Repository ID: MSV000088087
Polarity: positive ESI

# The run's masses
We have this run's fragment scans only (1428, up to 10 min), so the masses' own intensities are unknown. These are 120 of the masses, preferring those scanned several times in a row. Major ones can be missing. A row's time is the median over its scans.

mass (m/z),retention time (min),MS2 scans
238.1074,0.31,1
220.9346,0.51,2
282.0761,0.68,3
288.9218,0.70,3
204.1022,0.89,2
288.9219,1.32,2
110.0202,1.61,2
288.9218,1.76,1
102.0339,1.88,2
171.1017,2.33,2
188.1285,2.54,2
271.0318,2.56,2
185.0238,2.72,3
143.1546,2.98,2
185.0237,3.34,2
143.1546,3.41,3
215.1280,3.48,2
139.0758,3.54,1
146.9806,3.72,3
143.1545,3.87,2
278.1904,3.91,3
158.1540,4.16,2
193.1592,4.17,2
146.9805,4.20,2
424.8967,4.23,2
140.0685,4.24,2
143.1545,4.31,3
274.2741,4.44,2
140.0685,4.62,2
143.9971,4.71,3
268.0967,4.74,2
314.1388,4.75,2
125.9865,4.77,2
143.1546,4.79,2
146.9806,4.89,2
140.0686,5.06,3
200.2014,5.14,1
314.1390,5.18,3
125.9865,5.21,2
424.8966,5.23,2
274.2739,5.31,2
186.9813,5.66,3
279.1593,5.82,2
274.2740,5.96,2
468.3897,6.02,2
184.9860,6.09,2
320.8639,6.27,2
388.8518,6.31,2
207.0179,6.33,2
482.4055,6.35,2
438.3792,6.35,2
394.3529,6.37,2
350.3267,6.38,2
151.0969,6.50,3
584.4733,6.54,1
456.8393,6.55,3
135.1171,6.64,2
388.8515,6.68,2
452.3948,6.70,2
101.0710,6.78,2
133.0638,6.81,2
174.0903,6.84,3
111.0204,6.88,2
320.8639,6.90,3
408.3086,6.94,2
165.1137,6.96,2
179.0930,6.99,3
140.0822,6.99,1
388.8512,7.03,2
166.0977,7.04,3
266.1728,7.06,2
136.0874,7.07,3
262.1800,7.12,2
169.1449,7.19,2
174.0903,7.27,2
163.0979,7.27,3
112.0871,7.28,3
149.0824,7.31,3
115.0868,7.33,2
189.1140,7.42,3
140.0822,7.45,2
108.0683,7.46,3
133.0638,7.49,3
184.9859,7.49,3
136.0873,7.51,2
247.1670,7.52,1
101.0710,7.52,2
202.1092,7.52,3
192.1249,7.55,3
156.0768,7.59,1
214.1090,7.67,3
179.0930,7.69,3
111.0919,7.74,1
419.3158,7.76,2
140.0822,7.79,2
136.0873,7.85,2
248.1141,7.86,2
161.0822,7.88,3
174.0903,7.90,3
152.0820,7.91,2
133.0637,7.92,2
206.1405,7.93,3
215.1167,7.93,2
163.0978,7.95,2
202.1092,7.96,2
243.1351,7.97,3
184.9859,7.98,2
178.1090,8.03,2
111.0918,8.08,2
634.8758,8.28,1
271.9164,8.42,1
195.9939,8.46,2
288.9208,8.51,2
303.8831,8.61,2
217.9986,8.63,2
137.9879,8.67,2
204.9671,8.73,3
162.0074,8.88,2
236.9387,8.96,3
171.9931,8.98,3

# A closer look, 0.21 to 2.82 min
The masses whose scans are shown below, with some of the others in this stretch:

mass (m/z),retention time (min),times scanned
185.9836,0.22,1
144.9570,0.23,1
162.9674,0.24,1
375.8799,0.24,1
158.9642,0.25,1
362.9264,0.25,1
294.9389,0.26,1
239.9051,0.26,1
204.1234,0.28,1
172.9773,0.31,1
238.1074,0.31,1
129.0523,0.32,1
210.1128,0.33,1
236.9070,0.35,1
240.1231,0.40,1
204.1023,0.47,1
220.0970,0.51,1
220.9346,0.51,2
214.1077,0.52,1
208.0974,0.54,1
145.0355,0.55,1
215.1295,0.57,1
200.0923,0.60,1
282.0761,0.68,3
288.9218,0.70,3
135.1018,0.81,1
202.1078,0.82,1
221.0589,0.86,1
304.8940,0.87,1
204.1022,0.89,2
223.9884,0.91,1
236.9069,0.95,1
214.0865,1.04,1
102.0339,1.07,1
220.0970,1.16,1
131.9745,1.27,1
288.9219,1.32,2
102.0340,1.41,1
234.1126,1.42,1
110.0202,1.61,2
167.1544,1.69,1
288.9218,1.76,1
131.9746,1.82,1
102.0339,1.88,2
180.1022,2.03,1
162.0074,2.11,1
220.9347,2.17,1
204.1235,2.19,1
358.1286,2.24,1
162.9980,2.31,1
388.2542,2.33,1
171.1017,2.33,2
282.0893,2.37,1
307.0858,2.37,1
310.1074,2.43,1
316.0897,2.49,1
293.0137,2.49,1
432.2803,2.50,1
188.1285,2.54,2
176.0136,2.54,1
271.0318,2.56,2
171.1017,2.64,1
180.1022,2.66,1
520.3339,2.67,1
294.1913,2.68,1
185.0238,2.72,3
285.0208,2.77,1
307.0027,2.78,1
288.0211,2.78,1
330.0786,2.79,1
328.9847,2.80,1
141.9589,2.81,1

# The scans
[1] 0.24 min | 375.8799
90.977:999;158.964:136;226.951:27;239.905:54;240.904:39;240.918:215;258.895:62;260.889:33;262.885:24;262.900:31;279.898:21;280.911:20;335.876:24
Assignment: Reads as inorganic or metal-containing ion.

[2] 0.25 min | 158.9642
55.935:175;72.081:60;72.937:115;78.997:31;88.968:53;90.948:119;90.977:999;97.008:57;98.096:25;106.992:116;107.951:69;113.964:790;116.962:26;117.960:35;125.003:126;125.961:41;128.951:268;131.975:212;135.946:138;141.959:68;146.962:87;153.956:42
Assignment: Reads as salt cluster ion.

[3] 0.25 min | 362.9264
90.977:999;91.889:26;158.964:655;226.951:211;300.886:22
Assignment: Reads as salt cluster ion.

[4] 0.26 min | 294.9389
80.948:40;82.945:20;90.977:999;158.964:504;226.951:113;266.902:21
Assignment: Reads as salt cluster ion.

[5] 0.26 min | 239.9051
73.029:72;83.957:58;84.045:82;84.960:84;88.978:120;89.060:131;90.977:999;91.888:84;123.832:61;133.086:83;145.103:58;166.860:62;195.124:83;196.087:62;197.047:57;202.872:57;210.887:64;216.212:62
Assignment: Reads as inorganic or metal-containing ion. A better scan would help confirm this.

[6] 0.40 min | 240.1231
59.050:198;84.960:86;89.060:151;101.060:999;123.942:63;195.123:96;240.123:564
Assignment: Ion formula probably C12H18NO4+.
Peak formulas, by exact mass:
  m/z 59.050 C3H7O+ loss of C9H11NO3
  m/z 89.060 C4H9O2+ loss of C8H9NO2
  m/z 101.060 C5H9O2+ loss of C7H9NO2
  m/z 240.123 C12H18NO4+ precursor

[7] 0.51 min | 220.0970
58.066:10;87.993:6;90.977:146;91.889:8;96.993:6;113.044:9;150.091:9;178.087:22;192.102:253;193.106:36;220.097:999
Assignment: Ion formula probably C12H14NO3+.
Peak formulas, by exact mass:
  m/z 58.066 C3H8N+ loss of C9H6O3
  m/z 178.087 C10H12NO2+ loss of C2H2O
  m/z 192.102 C11H14NO2+ loss of CO
  m/z 220.097 C12H14NO3+ precursor

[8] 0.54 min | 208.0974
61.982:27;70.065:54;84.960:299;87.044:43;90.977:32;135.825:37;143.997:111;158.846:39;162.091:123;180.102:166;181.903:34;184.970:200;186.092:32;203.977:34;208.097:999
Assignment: Ion formula C11H14NO3+; adduct and structure open. A better scan would help confirm this.

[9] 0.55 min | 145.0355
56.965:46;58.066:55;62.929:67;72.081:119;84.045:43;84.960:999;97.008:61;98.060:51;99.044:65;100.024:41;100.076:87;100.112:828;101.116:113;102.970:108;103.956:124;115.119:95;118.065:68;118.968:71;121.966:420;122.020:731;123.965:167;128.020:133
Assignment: By mass alone: 99.044 C5H7O2+.

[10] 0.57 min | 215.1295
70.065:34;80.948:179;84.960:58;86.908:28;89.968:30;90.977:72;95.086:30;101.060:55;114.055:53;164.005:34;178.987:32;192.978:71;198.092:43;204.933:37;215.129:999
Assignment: Reads as inorganic or metal-containing ion.

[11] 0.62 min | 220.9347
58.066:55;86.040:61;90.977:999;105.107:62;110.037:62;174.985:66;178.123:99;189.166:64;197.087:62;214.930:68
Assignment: Reads as inorganic or metal-containing ion.

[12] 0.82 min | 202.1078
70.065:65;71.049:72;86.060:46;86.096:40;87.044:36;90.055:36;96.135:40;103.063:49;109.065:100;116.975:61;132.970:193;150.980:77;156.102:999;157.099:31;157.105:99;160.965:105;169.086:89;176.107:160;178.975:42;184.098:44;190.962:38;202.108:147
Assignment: C9H16NO4+; most likely C9H15NO4 as [M+H]+. No structure assigned.
Peak formulas, by exact mass:
  m/z 70.065 C4H8N+ loss of C5H8O4
  m/z 71.049 C4H7O+ loss of C5H9NO3
  m/z 86.060 C4H8NO+ loss of C5H8O3
  m/z 86.096 C5H12N+ loss of C4H4O4
  m/z 109.065 C7H9O+ loss of C2H7NO3
  m/z 156.102 C8H14NO2+ loss of CH2O2
  m/z 184.098 C9H14NO3+ loss of H2O
  m/z 202.108 C9H16NO4+ precursor

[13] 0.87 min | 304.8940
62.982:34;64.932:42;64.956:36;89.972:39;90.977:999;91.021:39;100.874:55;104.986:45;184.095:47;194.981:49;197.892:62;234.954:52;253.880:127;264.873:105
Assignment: Reads as inorganic or metal-containing ion.

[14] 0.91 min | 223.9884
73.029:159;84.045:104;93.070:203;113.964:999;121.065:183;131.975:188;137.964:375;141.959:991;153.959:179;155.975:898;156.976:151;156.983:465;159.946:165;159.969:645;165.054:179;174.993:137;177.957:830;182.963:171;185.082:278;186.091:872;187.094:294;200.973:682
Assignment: Reads as inorganic or metal-containing ion.

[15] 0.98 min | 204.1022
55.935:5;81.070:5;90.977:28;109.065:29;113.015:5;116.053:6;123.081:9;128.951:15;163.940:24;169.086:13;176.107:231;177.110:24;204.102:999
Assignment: Ion formula probably C12H14NO2+.
Peak formulas, by exact mass:
  m/z 109.065 C7H9O+ loss of C5H5NO
  m/z 176.107 C11H14NO+ loss of CO
  m/z 204.102 C12H14NO2+ precursor

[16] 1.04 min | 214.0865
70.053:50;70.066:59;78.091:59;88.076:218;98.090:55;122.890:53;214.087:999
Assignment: Candidate ion formulas, none certain: C13H12NO2+, score 0.64. By mass alone: 88.076 C4H10NO+.

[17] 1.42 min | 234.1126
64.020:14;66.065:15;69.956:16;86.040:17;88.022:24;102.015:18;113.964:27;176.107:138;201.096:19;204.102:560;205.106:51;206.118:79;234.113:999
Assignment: C13H16NO3+; most likely C13H15NO3 as [M+H]+. No structure assigned.
Peak formulas, by exact mass:
  m/z 176.107 C11H14NO+ loss of C2H2O2
  m/z 204.102 C12H14NO2+ loss of CH2O
  m/z 206.118 C12H16NO2+ loss of CO
  m/z 234.113 C13H16NO3+ precursor

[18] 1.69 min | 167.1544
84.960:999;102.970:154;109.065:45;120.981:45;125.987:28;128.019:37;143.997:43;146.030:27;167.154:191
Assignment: Ion formula probably C10H19N2+. The call may need more than this one scan. Much of the strong signal is not assigned to this ion.

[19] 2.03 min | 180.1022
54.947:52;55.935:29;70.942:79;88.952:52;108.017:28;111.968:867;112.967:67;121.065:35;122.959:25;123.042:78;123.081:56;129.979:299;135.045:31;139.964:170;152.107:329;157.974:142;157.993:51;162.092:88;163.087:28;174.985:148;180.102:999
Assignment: C10H14NO2+; most likely C10H13NO2 as [M+H]+. No structure assigned. Much of the strong signal is not assigned to this ion.

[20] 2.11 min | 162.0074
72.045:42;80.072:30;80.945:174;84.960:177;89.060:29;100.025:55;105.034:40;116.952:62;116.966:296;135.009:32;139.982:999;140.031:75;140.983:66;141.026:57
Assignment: Reads as inorganic or metal-containing ion.

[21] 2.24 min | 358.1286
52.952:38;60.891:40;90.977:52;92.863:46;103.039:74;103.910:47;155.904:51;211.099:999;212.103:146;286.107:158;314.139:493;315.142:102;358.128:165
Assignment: Candidate ion formulas, none certain: C19H20NO6+, score 0.90. Top candidate: [M+H]+ of C19H19NO6. Assuming C19H20NO6+: fragment formulas: 314.139 C18H20NO4+, 286.107 C16H16NO4+, 103.039 C4H7O3+. Precursor loses CO2 to 314.139.

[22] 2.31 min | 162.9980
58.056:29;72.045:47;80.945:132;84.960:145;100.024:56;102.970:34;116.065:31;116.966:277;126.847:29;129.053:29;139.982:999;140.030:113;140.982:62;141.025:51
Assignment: Reads as inorganic or metal-containing ion.

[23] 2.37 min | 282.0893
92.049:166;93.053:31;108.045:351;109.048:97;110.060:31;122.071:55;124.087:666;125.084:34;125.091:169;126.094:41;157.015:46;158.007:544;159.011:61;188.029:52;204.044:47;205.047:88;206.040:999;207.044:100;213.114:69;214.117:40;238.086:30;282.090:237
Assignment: By mass alone: 124.087 C6H10N3+, 122.071 C6H8N3+, 108.045 C6H6NO+, 92.049 C6H6N+.

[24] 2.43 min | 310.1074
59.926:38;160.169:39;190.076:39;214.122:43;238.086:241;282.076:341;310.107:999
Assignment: C18H16NO4+; most likely C18H15NO4 as [M+H]+. No structure assigned.
Peak formulas, by exact mass:
  m/z 238.086 C15H12NO2+ loss of C3H4O2
  m/z 282.076 C16H12NO4+ loss of C2H4
  m/z 310.107 C18H16NO4+ precursor
Possible structures for C18H15NO4 [M+H]+ (probability):
  ethyl 4-(1,3-dioxo-4H-isoquinolin-2-yl)benzoate, CCOC(=O)c1ccc(N2C(=O)Cc3ccccc3C2=O)cc1: 42%
  something else: 58%

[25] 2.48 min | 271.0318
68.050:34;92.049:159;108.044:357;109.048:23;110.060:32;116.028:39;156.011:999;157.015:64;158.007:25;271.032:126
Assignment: [M+H]+, C9H10N4O2S2, Cc1nnc(NS(=O)(=O)c2ccc(N)cc2)s1, sulfamethizole [level 2]. Belongs to Benzenoids / Benzene and substituted derivatives.
Peak formulas, by exact mass:
  m/z 92.049 C6H6N+ (*c1ccc(N)cc1)
  m/z 108.044 C6H6NO+ loss of C3H5N3OS2
  m/z 116.028 C3H6N3S+ loss of C6H5NO2S
  m/z 156.011 C6H6NO2S+ (*S(=O)(=O)c1ccc(N)cc1)
  m/z 271.032 C9H11N4O2S2+ precursor

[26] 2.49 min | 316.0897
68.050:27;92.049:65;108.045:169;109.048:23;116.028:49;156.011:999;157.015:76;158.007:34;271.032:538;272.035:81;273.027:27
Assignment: Precursor loses C2H7N to 271.032. By mass alone: 108.045 C6H6NO+, 92.049 C6H6N+.

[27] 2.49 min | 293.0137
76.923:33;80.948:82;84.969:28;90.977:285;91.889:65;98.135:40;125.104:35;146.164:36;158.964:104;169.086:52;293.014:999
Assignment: Appears at about the same time as scan 25, and the two masses fit one molecule, C9H10N4O2S2, as [M+H]+ there and [M+Na]+ here. So this ion is probably C9H10N4NaO2S2+.

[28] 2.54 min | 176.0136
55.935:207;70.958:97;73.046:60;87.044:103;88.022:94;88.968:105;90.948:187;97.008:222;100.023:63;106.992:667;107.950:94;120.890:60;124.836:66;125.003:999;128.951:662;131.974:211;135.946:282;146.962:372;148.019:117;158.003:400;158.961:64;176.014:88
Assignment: Precursor loses H2O to 158.003, CO to 148.019.

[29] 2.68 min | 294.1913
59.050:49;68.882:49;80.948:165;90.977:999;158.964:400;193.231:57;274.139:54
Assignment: Reads as inorganic or metal-containing ion.

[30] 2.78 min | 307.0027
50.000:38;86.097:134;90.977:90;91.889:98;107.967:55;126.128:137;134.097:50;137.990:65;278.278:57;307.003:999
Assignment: Ion formula C10H9ClN4NaO2S+; adduct and structure open. This ion alone may not settle the call.

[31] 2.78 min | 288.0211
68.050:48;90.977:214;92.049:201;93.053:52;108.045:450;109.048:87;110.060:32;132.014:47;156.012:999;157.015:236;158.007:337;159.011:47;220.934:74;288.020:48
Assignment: [M+H]+ of C10H10ClN3O3S; best candidate, uncertain: Cc1onc(NS(=O)(=O)c2ccc(N)cc2)c1Cl.
Peak formulas, by exact mass:
  m/z 68.050 C4H6N+
  m/z 92.049 C6H6N+ loss of C4H5ClN2O3S
  m/z 108.045 C6H6NO+ loss of C4H5ClN2O2S
  m/z 156.012 C6H6NO2S+ loss of C4H5ClN2O
  m/z 288.020 C10H11ClN3O3S+ precursor
Possible structures for C10H10ClN3O3S [M+H]+ (probability):
  Cc1onc(NS(=O)(=O)c2ccc(N)cc2)c1Cl: 67%
  something else: 33%

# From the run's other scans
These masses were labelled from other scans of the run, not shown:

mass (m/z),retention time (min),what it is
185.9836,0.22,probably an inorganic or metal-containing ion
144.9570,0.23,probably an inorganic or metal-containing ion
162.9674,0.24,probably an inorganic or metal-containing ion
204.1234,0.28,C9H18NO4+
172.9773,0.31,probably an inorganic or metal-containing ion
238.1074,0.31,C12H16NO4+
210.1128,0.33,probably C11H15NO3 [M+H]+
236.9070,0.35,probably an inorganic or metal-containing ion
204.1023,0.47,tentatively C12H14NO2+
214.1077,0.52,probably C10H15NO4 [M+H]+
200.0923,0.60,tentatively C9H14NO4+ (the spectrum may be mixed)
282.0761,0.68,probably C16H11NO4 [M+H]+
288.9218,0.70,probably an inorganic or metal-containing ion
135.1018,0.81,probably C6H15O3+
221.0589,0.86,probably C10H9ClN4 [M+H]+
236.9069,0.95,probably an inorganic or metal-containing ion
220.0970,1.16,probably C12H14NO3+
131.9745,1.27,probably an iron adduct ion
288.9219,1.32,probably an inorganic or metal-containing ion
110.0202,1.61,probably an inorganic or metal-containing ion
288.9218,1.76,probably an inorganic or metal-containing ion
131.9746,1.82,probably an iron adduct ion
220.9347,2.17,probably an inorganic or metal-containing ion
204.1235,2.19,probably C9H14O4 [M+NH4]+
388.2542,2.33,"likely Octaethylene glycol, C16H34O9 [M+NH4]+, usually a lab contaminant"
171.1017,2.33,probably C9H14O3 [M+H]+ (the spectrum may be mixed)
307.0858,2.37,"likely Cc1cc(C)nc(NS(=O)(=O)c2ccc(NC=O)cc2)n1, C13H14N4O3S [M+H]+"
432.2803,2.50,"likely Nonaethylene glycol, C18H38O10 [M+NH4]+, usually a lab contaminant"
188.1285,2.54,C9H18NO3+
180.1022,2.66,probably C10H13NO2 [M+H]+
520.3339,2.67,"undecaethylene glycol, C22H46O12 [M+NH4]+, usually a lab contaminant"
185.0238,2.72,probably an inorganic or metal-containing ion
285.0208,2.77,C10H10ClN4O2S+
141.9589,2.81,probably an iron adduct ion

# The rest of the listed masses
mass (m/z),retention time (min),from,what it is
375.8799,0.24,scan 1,probably an inorganic or metal-containing ion
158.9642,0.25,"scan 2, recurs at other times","probably a salt cluster ion (perhaps background, or a peak's tail)"
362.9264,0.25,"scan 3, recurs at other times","probably a salt cluster ion (perhaps background, or a peak's tail)"
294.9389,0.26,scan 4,probably a salt cluster ion
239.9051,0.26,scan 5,probably an inorganic or metal-containing ion
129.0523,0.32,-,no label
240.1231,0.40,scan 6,tentatively C12H18NO4+
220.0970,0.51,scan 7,tentatively C12H14NO3+
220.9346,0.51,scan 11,probably an inorganic or metal-containing ion
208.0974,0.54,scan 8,probably C11H14NO3+
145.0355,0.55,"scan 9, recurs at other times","no label (perhaps background, or a peak's tail)"
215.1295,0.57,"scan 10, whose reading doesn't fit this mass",no label
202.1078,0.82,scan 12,probably C9H15NO4 [M+H]+
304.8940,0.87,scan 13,probably an inorganic or metal-containing ion
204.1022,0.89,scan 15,tentatively C12H14NO2+
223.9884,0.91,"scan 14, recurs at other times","probably an inorganic or metal-containing ion (perhaps background, or a peak's tail)"
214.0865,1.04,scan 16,no label
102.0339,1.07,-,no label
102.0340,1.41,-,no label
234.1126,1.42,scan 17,probably C13H15NO3 [M+H]+
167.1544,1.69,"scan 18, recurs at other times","tentatively C10H19N2+ (the spectrum may be mixed) (perhaps background, or a peak's tail)"
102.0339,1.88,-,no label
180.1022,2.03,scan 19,probably C10H13NO2 [M+H]+ (the spectrum may be mixed)
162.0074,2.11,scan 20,probably an inorganic or metal-containing ion
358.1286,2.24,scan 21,no label
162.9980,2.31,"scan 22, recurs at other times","probably an inorganic or metal-containing ion (perhaps background, or a peak's tail)"
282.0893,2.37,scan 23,no label
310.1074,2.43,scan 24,probably C18H15NO4 [M+H]+
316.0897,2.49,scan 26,no label
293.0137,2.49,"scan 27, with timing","probably [M+Na]+ of the molecule that gives 271.0318 (putatively sulfamethizole), often an added standard"
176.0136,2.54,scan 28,no label
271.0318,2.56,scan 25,"putatively sulfamethizole, C9H10N4O2S2 [M+H]+, often an added standard"
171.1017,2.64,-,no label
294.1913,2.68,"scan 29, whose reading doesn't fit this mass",no label
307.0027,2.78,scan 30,probably C10H9ClN4NaO2S+
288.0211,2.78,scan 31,"tentatively Cc1onc(NS(=O)(=O)c2ccc(N)cc2)c1Cl, C10H10ClN3O3S [M+H]+, often an added standard"
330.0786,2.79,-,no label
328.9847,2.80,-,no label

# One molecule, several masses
- At 2.56 min, 2 masses probably come from one molecule, putatively sulfamethizole (C9H10N4O2S2), often an added standard: 271.0318 [M+H]+ and 293.0137 [M+Na]+.